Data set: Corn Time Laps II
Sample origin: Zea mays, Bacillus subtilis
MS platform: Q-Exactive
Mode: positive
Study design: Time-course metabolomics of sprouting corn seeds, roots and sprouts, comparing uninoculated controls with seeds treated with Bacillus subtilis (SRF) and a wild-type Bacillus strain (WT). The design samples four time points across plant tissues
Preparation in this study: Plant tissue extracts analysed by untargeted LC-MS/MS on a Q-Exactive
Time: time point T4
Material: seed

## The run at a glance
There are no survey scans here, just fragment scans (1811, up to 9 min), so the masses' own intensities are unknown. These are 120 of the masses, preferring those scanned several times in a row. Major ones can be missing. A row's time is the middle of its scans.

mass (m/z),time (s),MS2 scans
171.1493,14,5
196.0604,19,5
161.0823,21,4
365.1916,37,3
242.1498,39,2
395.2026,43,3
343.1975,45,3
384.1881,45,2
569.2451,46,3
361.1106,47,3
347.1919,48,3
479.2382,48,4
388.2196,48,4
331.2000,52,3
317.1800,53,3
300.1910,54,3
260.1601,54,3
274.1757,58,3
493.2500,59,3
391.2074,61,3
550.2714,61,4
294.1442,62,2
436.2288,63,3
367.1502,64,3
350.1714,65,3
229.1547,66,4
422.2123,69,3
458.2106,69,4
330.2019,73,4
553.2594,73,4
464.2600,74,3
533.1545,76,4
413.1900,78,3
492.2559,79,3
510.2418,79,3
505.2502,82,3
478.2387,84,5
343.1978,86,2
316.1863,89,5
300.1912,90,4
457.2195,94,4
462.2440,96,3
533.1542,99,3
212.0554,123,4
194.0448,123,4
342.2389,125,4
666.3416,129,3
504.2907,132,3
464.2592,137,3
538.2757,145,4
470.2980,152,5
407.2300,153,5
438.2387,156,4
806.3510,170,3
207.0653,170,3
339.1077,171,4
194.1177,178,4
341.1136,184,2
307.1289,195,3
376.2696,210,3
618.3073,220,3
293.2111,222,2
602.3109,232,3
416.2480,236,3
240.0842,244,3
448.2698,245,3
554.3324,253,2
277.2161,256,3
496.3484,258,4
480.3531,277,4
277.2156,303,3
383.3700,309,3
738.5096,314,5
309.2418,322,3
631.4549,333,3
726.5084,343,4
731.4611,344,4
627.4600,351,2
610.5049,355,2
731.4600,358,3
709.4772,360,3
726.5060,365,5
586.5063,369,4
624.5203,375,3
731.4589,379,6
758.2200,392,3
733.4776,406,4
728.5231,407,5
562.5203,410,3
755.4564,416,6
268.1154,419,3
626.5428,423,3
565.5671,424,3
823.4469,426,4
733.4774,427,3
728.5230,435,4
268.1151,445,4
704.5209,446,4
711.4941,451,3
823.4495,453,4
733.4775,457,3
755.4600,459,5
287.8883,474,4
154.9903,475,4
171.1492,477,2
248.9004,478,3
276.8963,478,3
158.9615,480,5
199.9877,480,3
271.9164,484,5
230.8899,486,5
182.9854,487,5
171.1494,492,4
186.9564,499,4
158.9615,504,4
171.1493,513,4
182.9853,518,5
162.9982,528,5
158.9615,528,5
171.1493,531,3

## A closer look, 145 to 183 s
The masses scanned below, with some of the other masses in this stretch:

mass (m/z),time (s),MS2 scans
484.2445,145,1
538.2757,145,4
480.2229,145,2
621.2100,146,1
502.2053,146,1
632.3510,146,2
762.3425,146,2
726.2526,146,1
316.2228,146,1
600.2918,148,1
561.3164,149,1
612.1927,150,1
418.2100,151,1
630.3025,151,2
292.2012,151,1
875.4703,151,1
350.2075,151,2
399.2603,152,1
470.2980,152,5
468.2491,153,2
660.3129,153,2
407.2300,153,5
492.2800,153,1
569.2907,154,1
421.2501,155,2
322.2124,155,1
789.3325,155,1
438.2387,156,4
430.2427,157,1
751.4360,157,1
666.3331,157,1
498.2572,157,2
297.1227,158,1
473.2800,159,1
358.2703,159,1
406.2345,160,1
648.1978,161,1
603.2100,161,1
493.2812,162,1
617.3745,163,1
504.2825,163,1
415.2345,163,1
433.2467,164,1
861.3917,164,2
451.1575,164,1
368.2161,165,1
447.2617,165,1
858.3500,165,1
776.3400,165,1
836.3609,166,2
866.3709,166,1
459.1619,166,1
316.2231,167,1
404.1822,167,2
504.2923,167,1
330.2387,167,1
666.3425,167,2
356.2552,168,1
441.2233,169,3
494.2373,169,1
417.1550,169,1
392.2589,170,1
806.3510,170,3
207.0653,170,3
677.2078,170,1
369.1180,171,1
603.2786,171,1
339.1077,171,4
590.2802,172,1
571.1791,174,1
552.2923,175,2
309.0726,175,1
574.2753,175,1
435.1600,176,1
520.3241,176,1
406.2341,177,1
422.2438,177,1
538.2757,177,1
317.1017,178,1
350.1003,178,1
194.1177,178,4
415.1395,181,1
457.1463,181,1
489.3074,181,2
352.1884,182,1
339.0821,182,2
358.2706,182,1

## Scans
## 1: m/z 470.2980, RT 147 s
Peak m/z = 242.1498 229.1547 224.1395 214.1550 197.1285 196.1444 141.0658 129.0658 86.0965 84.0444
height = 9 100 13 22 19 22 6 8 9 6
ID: Likely formula C22H39N5O6 ([M+H]+, ion C22H40N5O6+).
Fragment ions: 242.1498 C11H20N3O3+; 229.1547 C11H21N2O3+; 224.1395 C11H18N3O2+; 214.1550 C10H20N3O2+; 197.1285 C10H17N2O2+; 196.1444 C10H18N3O+; 141.0658 C6H9N2O2+; 129.0658 C5H9N2O2+; 86.0965 C5H12N+; 84.0444 C4H6NO+

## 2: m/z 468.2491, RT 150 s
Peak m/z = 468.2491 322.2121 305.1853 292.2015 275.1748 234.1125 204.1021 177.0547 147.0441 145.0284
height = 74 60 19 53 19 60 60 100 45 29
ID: Composition C26H34N3O5+; not identified further.
Fragment ions: 468.2491 precursor; 322.2121 C17H28N3O3+; 305.1853 C17H25N2O3+; 292.2015 C16H26N3O2+; 275.1748 C16H23N2O2+; 234.1125 C13H16NO3+; 204.1021 C12H14NO2+; 177.0547 C10H9O3+; 147.0441 C9H7O2+; 145.0284 C9H5O2+

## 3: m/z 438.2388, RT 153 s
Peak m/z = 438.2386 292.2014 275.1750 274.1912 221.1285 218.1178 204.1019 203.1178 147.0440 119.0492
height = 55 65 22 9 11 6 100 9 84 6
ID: Level 3: C25H31N3O4 | [M+H]+ | Dicoumaroyl Spermidine or isomer | O=C(C=Cc1ccc(O)cc1)NCCCCNCCCNC(=O)C=Cc1ccc(O)cc1. Class: Benzenoids / Benzene and substituted derivatives.
Fragment ions: 438.2386 precursor; 292.2014 C16H26N3O2+; 275.1750 C16H23N2O2+; 274.1912 C16H24N3O+; 221.1285 C12H17N2O2+; 204.1019 C12H14NO2+; 203.1178 C12H15N2O+; 147.0440 C9H7O2+; 119.0492 C8H7O+

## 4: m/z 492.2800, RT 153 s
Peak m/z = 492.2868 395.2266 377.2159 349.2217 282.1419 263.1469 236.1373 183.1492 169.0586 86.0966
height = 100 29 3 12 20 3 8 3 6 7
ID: Elutes with scan 1, and the two masses fit one molecule, C22H39N5O6, as [M+H]+ there and [M+Na]+ here. From this scan alone: Fragments with one fitting formula: 86.0966 C5H12N+. Often a marker: 86.0966 (leucine or isoleucine immonium); isomers are possible.

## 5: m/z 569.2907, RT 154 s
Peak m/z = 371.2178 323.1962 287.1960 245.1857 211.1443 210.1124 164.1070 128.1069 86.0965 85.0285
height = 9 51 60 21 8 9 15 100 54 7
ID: Mass differences fit C12H20O10 to 245.1857. Fragments with one fitting formula: 86.0965 C5H12N+, 85.0285 C4H5O2+. Often a marker: 86.0965 (leucine or isoleucine immonium); isomers are possible.

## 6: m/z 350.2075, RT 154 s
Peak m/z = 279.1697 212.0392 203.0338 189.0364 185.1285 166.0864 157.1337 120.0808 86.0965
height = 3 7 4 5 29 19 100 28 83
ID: Likely Ile-Ala-Phe, CCC(C)C(N)C(=O)NC(C)C(=O)NC(Cc1ccccc1)C(=O)O or a close isomer (C18H27N3O4, [M+H]+). Class: Polypeptides.
Fragment ions: 185.1285 C9H17N2O2+; 166.0864 C9H12NO2+; 157.1337 C8H17N2O+; 120.0808 C8H10N+; 86.0965 C5H12N+

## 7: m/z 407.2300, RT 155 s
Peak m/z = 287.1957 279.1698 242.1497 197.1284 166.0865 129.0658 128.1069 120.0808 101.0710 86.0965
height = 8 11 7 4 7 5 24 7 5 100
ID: Likely formula C20H30N4O5 ([M+H]+, ion C20H31N4O5+). Class: Polypeptides.
Fragment ions: 287.1957 C14H27N2O4+; 279.1698 C15H23N2O3+; 242.1497 C11H20N3O3+; 166.0865 C9H12NO2+; 129.0658 C5H9N2O2+; 128.1069 C7H14NO+; 120.0808 C8H10N+; 101.0710 C4H9N2O+; 86.0965 C5H12N+
Candidates for C20H30N4O5 [M+H]+, with the chance of each: CC(C)CC(NC(=O)C(C)NC(=O)CN)C(=O)NC(Cc1ccccc1)C(=O)O (in silico) (20%); something else (80%)

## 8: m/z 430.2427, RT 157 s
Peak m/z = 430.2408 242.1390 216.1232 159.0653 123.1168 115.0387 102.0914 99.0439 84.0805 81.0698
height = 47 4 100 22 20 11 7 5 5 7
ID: Likely COC(=O)CCC(=O)OCCN1C(C)(C)CC(OC(=O)CCC(=O)OC)CC1(C)C (C21H35NO8, [M+H]+).
Fragment ions: 430.2408 precursor; 242.1390 C12H20NO4+; 216.1232 C10H18NO4+; 159.0653 C7H11O4+ from *CCOC(=O)CCC(=O)OC; 123.1168 C9H15+; 115.0387 C5H7O3+ from *C(=O)CCC(=O)OC; 102.0914 C5H12NO+; 99.0439 C5H7O2+; 84.0805 C5H10N+ tetrahydropyridinium (piperidine type); 81.0698 C6H9+
Candidates for C21H35NO8 [M+H]+, with the chance of each: COC(=O)CCC(=O)OCCN1C(C)(C)CC(OC(=O)CCC(=O)OC)CC1(C)C (78%); something else (22%)

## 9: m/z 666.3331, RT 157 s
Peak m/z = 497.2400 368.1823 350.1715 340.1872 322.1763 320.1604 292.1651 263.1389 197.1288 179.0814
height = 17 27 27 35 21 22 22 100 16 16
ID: Tentative composition C31H48N5O11+. A better scan would help confirm this.
Fragment ions: 497.2400 C25H37O10+; 368.1823 C17H26N3O6+; 350.1715 C17H24N3O5+; 340.1872 C16H26N3O5+; 322.1763 C16H24N3O4+; 320.1604 C16H22N3O4+; 292.1651 C15H22N3O3+; 263.1389 C14H19N2O3+; 197.1288 C10H17N2O2+; 179.0814 C9H11N2O2+

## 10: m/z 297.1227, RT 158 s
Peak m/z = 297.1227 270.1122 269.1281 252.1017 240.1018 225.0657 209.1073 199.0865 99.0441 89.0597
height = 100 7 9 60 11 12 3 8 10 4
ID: Reads as metal adduct ion.

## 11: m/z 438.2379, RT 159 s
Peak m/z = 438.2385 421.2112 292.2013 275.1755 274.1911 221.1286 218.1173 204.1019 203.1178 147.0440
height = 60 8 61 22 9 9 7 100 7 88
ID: [M+H]+ of C25H31N3O4. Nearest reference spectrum Dicoumaroyl Spermidine, O=C(C=Cc1ccc(O)cc1)NCCCCNCCCNC(=O)C=Cc1ccc(O)cc1; the fit is partial, so an isomer is as likely. Compound class: Benzenoids > Benzene and substituted derivatives.
Fragment ions: 438.2385 precursor; 421.2112 C25H29N2O4+ loss of NH3; 292.2013 C16H26N3O2+; 275.1755 C16H23N2O2+; 274.1911 C16H24N3O+; 221.1286 C12H17N2O2+; 204.1019 C12H14NO2+; 203.1178 C12H15N2O+; 147.0440 C9H7O2+

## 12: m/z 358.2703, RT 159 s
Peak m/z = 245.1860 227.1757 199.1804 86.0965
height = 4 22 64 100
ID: Likely formula C18H35N3O4 ([M+H]+, ion C18H36N3O4+).
Fragment ions: 245.1860 C12H25N2O3+; 227.1757 C12H23N2O2+; 199.1804 C11H23N2O+; 86.0965 C5H12N+
Candidates for C18H35N3O4 [M+H]+, with the chance of each: Leu-leu-leu, CC(C)CC(N)C(=O)NC(CC(C)C)C(=O)NC(CC(C)C)C(=O)O (15%); Ile-Ile-Ile, CCC(C)C(N)C(=O)NC(C(=O)NC(C(=O)O)C(C)CC)C(C)CC (4%); something else (81%)

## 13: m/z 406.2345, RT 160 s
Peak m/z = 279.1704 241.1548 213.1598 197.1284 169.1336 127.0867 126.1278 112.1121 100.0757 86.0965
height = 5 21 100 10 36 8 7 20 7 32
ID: Likely formula C21H31N3O5 ([M+H]+, ion C21H32N3O5+).
Fragment ions: 279.1704 C15H23N2O3+; 241.1548 C12H21N2O3+; 213.1598 C11H21N2O2+; 197.1284 C10H17N2O2+; 169.1336 C9H17N2O+; 127.0867 C6H11N2O+; 126.1278 C8H16N+; 112.1121 C7H14N+; 100.0757 C5H10NO+; 86.0965 C5H12N+

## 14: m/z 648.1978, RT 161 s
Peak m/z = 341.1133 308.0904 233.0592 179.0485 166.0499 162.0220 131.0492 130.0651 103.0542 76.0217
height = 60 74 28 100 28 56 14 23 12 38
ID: Fragments with one fitting formula: 130.0651 C9H8N+, 103.0542 C8H7+. Often a marker: 130.0651 (indole methylene); isomers are possible.

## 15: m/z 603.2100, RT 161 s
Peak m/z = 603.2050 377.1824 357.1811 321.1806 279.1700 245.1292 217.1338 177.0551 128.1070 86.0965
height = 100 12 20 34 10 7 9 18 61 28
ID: Fragments with one fitting formula: 86.0965 C5H12N+. Often a marker: 86.0965 (leucine or isoleucine immonium); isomers are possible.

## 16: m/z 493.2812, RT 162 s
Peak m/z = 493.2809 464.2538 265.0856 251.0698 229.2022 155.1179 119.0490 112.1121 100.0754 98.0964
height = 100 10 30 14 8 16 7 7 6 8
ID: Tentatively O=C1C2c3cc(ccc3OC2c2ccc(O)cc2)C2CC(O)=NCCCN1CCCCNCCCN2 or a related isomer (C28H36N4O4, [M+H]+). Class: 2-arylbenzofuran flavonoids.
Fragment ions: 493.2809 precursor; 464.2538 C27H34N3O4+ loss of CH3N; 265.0856 C17H13O3+; 251.0698 C16H11O3+; 229.2022 C11H25N4O+; 155.1179 C8H15N2O+; 119.0490 C8H7O+; 112.1121 C7H14N+; 100.0754 C5H10NO+; 98.0964 C6H12N+
Candidates for C28H36N4O4 [M+H]+, with the chance of each: O=C1C2c3cc(ccc3OC2c2ccc(O)cc2)C2CC(O)=NCCCN1CCCCNCCCN2 (35%); O=C1CC2NCCCNCCCCN(CCCN1)C(=O)C=Cc1ccc(O)c(c1)Oc1ccc2cc1 (12%); O=C1CC2NCCCNCCCCN(CCCN1)C(=O)C1c3c(cccc32)OC1c1ccc(O)cc1 (11%); O=C1CC2NCCCCNCCCN(CCCN1)C(=O)C1c3cc2ccc3OC1c1ccc(O)cc1 (6%); something else (36%)

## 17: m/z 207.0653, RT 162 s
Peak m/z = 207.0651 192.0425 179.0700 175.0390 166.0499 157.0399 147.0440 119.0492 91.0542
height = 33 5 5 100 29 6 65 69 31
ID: Composition C11H11O4+; not identified further. Class: Cinnamic acids and derivatives.
Fragment ions: 207.0651 precursor; 179.0700 C10H11O3+ loss of CO; 175.0390 C10H7O3+ loss of CH4O; 147.0440 C9H7O2+ loss of C2H4O2; 119.0492 C8H7O+ loss of C3H4O3; 91.0542 C7H7+

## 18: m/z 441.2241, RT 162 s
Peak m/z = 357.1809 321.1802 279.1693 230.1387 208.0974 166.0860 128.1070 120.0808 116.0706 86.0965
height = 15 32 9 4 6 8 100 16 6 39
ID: Likely formula C21H32N2O8 ([M+H]+, ion C21H33N2O8+). Class: Carboxylic acids and derivatives.
Fragment ions: 357.1809 C20H25N2O4+; 321.1802 C17H25N2O4+; 279.1693 C15H23N2O3+; 208.0974 C11H14NO3+; 166.0860 C9H12NO2+; 128.1070 C7H14NO+; 120.0808 C8H10N+; 116.0706 C5H10NO2+; 86.0965 C5H12N+
Candidates for C21H32N2O8 [M+H]+, with the chance of each: CC(C)CC(NC1OC(CO)C(O)C(O)C1O)C(=O)NC(Cc1ccccc1)C(=O)O (in silico) (11%); something else (89%)

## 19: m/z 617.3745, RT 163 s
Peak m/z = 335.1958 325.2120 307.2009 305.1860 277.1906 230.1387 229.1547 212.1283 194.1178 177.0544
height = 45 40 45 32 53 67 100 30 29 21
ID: Unassigned.

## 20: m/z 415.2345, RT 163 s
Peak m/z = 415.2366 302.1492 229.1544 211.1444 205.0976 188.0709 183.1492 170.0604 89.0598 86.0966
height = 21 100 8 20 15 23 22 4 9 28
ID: Tentatively CC(C)CC(N)C(=O)N1CCCC1C(=O)NC(Cc1c[nH]c2ccccc12)C(=O)O or a related isomer (C22H30N4O4, [M+H]+). Class: Carboxylic acids and derivatives.
Fragment ions: 415.2366 precursor; 302.1492 C16H20N3O3+; 229.1544 C11H21N2O3+; 211.1444 C11H19N2O2+; 205.0976 C11H13N2O2+; 188.0709 C11H10NO2+; 183.1492 C10H19N2O+; 170.0604 C11H8NO+; 86.0966 C5H12N+
Candidates for C22H30N4O4 [M+H]+, with the chance of each: CC(C)CC(N)C(=O)N1CCCC1C(=O)NC(Cc1c[nH]c2ccccc12)C(=O)O (17%); something else (83%)

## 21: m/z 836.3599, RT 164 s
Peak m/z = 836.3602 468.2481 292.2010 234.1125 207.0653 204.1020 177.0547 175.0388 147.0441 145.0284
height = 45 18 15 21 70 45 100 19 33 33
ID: Likely formula C43H53N3O14 ([M+H]+, ion C43H54N3O14+). A better scan would help confirm this.
Fragment ions: 836.3602 precursor; 468.2481 C26H34N3O5+; 292.2010 C16H26N3O2+; 234.1125 C13H16NO3+; 207.0653 C11H11O4+; 204.1020 C12H14NO2+; 177.0547 C10H9O3+; 175.0388 C10H7O3+; 147.0441 C9H7O2+; 145.0284 C9H5O2+

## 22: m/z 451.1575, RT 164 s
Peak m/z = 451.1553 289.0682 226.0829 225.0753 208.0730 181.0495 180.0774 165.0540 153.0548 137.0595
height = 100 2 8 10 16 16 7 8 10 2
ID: Fragments with one fitting formula: 153.0548 C8H9O3+. Candidate ion formulas, none certain: C20H28NaO10+ 0.13.

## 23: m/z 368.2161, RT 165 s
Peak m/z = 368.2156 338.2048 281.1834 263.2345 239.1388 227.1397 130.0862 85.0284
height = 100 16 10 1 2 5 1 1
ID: Tentative composition C16H31N3NaO5+. A better scan would help confirm this.
Fragment ions: 368.2156 precursor; 338.2048 C15H29N3NaO4+ loss of CH2O; 281.1834 C13H26N2NaO3+ loss of C3H5NO2; 263.2345 C13H31N2O3+; 239.1388 C12H19N2O3+; 130.0862 C6H12NO2+; 85.0284 C4H5O2+

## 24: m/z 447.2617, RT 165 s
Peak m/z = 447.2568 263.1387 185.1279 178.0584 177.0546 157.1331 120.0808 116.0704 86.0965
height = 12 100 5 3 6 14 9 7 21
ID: Tentative composition C23H35N4O5+. A better scan would help confirm this.
Fragment ions: 447.2568 precursor; 263.1387 C14H19N2O3+; 185.1279 C9H17N2O2+; 177.0546 C10H9O3+; 157.1331 C8H17N2O+; 120.0808 C8H10N+; 116.0704 C5H10NO2+; 86.0965 C5H12N+

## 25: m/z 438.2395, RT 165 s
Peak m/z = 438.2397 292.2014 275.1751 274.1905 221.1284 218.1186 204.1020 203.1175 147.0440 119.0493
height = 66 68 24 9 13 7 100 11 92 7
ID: Tentative: Dicoumaroyl Spermidine (C25H31N3O4, [M+H]+), O=C(C=Cc1ccc(O)cc1)NCCCCNCCCNC(=O)C=Cc1ccc(O)cc1, or a close isomer. Class: Benzenoids / Benzene and substituted derivatives.
Fragment ions: 438.2397 precursor; 292.2014 C16H26N3O2+; 275.1751 C16H23N2O2+; 274.1905 C16H24N3O+; 221.1284 C12H17N2O2+; 204.1020 C12H14NO2+; 203.1175 C12H15N2O+; 147.0440 C9H7O2+; 119.0493 C8H7O+

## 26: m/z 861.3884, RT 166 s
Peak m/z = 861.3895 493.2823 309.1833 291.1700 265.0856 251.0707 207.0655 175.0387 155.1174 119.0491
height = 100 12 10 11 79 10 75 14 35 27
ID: Unknown.

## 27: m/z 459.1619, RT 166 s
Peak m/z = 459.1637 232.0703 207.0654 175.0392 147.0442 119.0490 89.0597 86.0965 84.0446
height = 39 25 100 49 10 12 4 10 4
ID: Fragments with one fitting formula: 86.0965 C5H12N+.

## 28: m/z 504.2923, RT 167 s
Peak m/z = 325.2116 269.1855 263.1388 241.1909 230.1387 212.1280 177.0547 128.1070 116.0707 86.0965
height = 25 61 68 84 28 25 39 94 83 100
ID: Likely formula C23H41N3O9 ([M+H]+, ion C23H42N3O9+).
Fragment ions: 325.2116 C17H29N2O4+; 269.1855 C14H25N2O3+; 263.1388 C14H19N2O3+; 241.1909 C13H25N2O2+; 230.1387 C11H20NO4+; 212.1280 C11H18NO3+; 177.0547 C10H9O3+; 128.1070 C7H14NO+; 116.0707 C5H10NO2+; 86.0965 C5H12N+

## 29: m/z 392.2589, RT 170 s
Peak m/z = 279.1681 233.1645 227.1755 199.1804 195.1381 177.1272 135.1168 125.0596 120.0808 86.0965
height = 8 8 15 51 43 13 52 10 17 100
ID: Fragments with one fitting formula: 135.1168 C10H15+, 120.0808 C8H10N+, 86.0965 C5H12N+. Often a marker: 120.0808 (phenylalanine immonium), 86.0965 (leucine or isoleucine immonium); isomers are possible.

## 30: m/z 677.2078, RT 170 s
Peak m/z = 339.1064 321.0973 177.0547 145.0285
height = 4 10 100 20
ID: helonioside A, COc1cc(C=CC(=O)OCC2OC(CO)(OC3OC(CO)C(O)C(O)C3O)C(OC(=O)C=Cc3ccc(O)c(OC)c3)C2O)ccc1O or a close isomer (C32H38O17, [M+H-H2O]+).
Fragment ions: 339.1064 C16H19O8+; 321.0973 C16H17O7+; 177.0547 C10H9O3+; 145.0285 C9H5O2+

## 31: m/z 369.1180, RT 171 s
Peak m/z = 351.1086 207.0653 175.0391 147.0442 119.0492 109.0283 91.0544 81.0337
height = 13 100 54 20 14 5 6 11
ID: Composition C17H21O9+; not identified further. Class: Cinnamic acids and derivatives.
Fragment ions: 351.1086 C17H19O8+ loss of H2O; 207.0653 C11H11O4+; 175.0391 C10H7O3+; 147.0442 C9H7O2+; 119.0492 C8H7O+; 109.0283 C6H5O2+; 91.0544 C7H7+; 81.0337 C5H5O+

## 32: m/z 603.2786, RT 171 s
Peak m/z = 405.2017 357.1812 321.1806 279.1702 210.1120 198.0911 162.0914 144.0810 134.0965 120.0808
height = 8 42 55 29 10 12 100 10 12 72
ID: Tentative composition C27H43N2O13+.
Fragment ions: 405.2017 C21H29N2O6+; 321.1806 C17H25N2O4+; 279.1702 C15H23N2O3+; 210.1120 C11H16NO3+; 198.0911 C13H12NO+; 162.0914 C10H12NO+; 144.0810 C10H10N+; 134.0965 C9H12N+; 120.0808 C8H10N+

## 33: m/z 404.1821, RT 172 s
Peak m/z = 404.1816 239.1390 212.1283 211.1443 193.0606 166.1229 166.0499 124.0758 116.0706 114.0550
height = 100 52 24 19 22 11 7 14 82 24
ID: Candidate ion formulas, none certain: C20H26N3O6+ 0.55. If right, neutral C20H25N3O6, [M+H]+. Assuming C20H26N3O6+: assigned ions: 239.1390 C12H19N2O3+, 212.1283 C11H18NO3+, 211.1443 C11H19N2O2+, 193.0606 C9H9N2O3+, 166.1229 C10H16NO+, 166.0499 C8H8NO3+, 124.0758 C7H10NO+, 116.0706 C5H10NO2+, 114.0550 C5H8NO2+.

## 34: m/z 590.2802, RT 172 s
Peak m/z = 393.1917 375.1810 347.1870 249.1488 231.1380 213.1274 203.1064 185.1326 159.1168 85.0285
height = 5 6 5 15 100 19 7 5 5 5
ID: Likely formula C27H40O13 ([M+NH4]+, ion C27H44NO13+).
Fragment ions: 393.1917 C21H29O7+; 347.1870 C20H27O5+; 249.1488 C15H21O3+; 231.1380 C15H19O2+; 213.1274 C15H17O+; 203.1064 C13H15O2+; 185.1326 C14H17+; 159.1168 C12H15+; 85.0285 C4H5O2+

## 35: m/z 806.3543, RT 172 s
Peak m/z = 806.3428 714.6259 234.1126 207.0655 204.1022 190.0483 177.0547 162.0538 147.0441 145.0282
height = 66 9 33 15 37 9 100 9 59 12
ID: Tentative composition C42H52N3O13+. A better scan would help confirm this.
Fragment ions: 806.3428 precursor; 234.1126 C13H16NO3+; 207.0655 C11H11O4+; 204.1022 C12H14NO2+; 177.0547 C10H9O3+; 147.0441 C9H7O2+; 145.0282 C9H5O2+

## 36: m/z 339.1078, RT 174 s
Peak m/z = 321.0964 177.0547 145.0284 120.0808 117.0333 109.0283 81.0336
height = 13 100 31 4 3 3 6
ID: Tentatively HY-N2723, COc1cc(C=CC(=O)OCC2OC(O)C(O)C(O)C2O)ccc1O or a related isomer (C16H20O9, [M+H-H2O]+). Class: Cinnamic acids and derivatives.
Fragment ions: 321.0964 C16H17O7+ loss of H2O; 177.0547 C10H9O3+; 145.0284 C9H5O2+; 81.0336 C5H5O+
Candidates for C16H20O9 [M+H-H2O]+, with the chance of each: HY-N2723, COc1cc(C=CC(=O)OCC2OC(O)C(O)C(O)C2O)ccc1O (19%); Feruloyl Hexoside, COc1cc(C=CC(=O)OC2OC(CO)C(O)C(O)C2O)ccc1O (14%); something else (67%)

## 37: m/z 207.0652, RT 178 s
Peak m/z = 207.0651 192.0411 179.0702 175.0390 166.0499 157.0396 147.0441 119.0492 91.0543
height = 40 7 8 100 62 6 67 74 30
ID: Putatively Sinapic acid (C11H12O5, [M+H-H2O]+): COc1cc(C=CC(=O)O)cc(OC)c1O. Class: Phenylpropanoids and polyketides / Cinnamic acids and derivatives.
Fragment ions: 207.0651 precursor; 179.0702 C10H11O3+ loss of CO; 175.0390 C10H7O3+ loss of CH4O; 147.0441 C9H7O2+ coumaroyl acylium; 119.0492 C8H7O+ loss of C3H4O3; 91.0543 C7H7+ benzyl/tropylium

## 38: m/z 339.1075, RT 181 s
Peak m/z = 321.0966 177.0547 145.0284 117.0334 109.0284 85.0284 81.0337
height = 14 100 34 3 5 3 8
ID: Composition C16H19O8+; not identified further. Class: Cinnamic acids and derivatives.
Fragment ions: 321.0966 C16H17O7+ loss of H2O; 177.0547 C10H9O3+; 145.0284 C9H5O2+; 109.0284 C6H5O2+; 81.0337 C5H5O+

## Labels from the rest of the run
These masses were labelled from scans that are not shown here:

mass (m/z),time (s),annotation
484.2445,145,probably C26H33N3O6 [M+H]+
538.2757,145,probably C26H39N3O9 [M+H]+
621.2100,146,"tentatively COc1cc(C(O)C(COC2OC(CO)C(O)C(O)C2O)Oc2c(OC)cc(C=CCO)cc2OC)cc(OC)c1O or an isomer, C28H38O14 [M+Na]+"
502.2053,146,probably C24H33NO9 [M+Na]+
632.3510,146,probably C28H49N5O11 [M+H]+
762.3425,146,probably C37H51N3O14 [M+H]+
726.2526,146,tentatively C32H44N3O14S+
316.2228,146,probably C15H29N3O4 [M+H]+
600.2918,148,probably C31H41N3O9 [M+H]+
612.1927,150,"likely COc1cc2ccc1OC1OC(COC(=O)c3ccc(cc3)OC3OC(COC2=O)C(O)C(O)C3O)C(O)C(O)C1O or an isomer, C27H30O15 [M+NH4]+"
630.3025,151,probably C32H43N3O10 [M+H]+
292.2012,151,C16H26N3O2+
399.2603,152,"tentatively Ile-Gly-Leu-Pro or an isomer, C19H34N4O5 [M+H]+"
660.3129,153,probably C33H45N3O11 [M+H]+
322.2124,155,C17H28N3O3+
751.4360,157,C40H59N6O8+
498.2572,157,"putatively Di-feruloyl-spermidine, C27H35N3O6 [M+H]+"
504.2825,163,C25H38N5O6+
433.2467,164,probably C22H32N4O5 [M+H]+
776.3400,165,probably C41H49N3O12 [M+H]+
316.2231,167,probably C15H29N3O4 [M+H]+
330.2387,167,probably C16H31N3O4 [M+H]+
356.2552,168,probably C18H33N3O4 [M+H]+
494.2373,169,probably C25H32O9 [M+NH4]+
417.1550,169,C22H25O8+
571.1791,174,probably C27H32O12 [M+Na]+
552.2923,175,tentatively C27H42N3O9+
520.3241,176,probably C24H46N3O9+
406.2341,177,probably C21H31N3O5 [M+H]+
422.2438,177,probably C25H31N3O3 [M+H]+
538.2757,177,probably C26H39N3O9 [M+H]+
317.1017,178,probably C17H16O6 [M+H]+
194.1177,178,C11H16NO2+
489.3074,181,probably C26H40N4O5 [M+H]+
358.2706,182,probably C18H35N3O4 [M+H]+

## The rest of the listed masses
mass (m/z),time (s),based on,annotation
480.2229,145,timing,probably [M+H]+ of the molecule that gives 502.2053 (C24H33NO9)
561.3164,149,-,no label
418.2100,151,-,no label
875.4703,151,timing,probably [2M+H]+ of the molecule that gives 438.2387 (tentatively Dicoumaroyl Spermidine or an isomer)
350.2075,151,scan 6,"likely Ile-Ala-Phe or an isomer, C18H27N3O4 [M+H]+"
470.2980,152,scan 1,probably C22H39N5O6 [M+H]+
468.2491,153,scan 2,C26H34N3O5+
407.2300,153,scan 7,probably C20H30N4O5 [M+H]+
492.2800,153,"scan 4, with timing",probably [M+Na]+ of the molecule that gives 470.2980 (C22H39N5O6)
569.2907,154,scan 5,no label
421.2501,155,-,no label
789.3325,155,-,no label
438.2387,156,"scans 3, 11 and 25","tentatively Dicoumaroyl Spermidine or an isomer, C25H31N3O4 [M+H]+"
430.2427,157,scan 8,"likely COC(=O)CCC(=O)OCCN1C(C)(C)CC(OC(=O)CCC(=O)OC)CC1(C)C, C21H35NO8 [M+H]+, usually a lab contaminant"
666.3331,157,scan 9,tentatively C31H48N5O11+
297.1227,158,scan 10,probably a metal adduct ion
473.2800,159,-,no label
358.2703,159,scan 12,probably C18H35N3O4 [M+H]+
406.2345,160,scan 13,probably C21H31N3O5 [M+H]+
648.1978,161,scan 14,no label
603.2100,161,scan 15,no label
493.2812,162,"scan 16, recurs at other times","tentatively O=C1C2c3cc(ccc3OC2c2ccc(O)cc2)C2CC(O)=NCCCN1CCCCNCCCN2 or an isomer, C28H36N4O4 [M+H]+ (perhaps background, or a peak's tail)"
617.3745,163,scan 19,no label
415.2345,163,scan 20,"tentatively CC(C)CC(N)C(=O)N1CCCC1C(=O)NC(Cc1c[nH]c2ccccc12)C(=O)O or an isomer, C22H30N4O4 [M+H]+"
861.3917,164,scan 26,no label
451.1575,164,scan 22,no label
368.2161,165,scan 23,tentatively C16H31N3NaO5+
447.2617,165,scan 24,tentatively C23H35N4O5+
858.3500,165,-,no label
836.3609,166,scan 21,probably C43H53N3O14 [M+H]+
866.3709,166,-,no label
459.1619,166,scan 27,no label
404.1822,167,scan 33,no label
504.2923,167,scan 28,probably C23H41N3O9 [M+H]+
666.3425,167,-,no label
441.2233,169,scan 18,probably C21H32N2O8 [M+H]+
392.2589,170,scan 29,no label
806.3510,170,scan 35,tentatively C42H52N3O13+
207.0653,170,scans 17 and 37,"putatively Sinapic acid, C11H12O5 [M+H-H2O]+"
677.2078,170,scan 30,"helonioside A or an isomer, C32H38O17 [M+H-H2O]+"
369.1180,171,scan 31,C17H21O9+
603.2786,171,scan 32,tentatively C27H43N2O13+
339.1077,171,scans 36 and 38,"tentatively HY-N2723 or an isomer, C16H20O9 [M+H-H2O]+"
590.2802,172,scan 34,probably C27H40O13 [M+NH4]+
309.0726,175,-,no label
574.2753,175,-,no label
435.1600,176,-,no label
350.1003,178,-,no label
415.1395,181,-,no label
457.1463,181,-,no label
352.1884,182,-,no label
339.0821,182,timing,probably [M+Na]+ of the molecule that gives 317.1017 (C17H16O6)

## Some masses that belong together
- At 146 s, 2 masses probably come from one molecule, C24H33NO9: 502.2053 [M+Na]+ and 480.2229 [M+H]+.
- At 152 s, 2 masses probably come from one molecule, C22H39N5O6: 470.2980 [M+H]+ and 492.2800 [M+Na]+.
- At 156 s, 2 masses probably come from one molecule, tentatively Dicoumaroyl Spermidine or an isomer (C25H31N3O4): 438.2387 [M+H]+ and 875.4703 [2M+H]+.
- At 178 s, 2 masses probably come from one molecule, C17H16O6: 317.1017 [M+H]+ and 339.0821 [M+Na]+.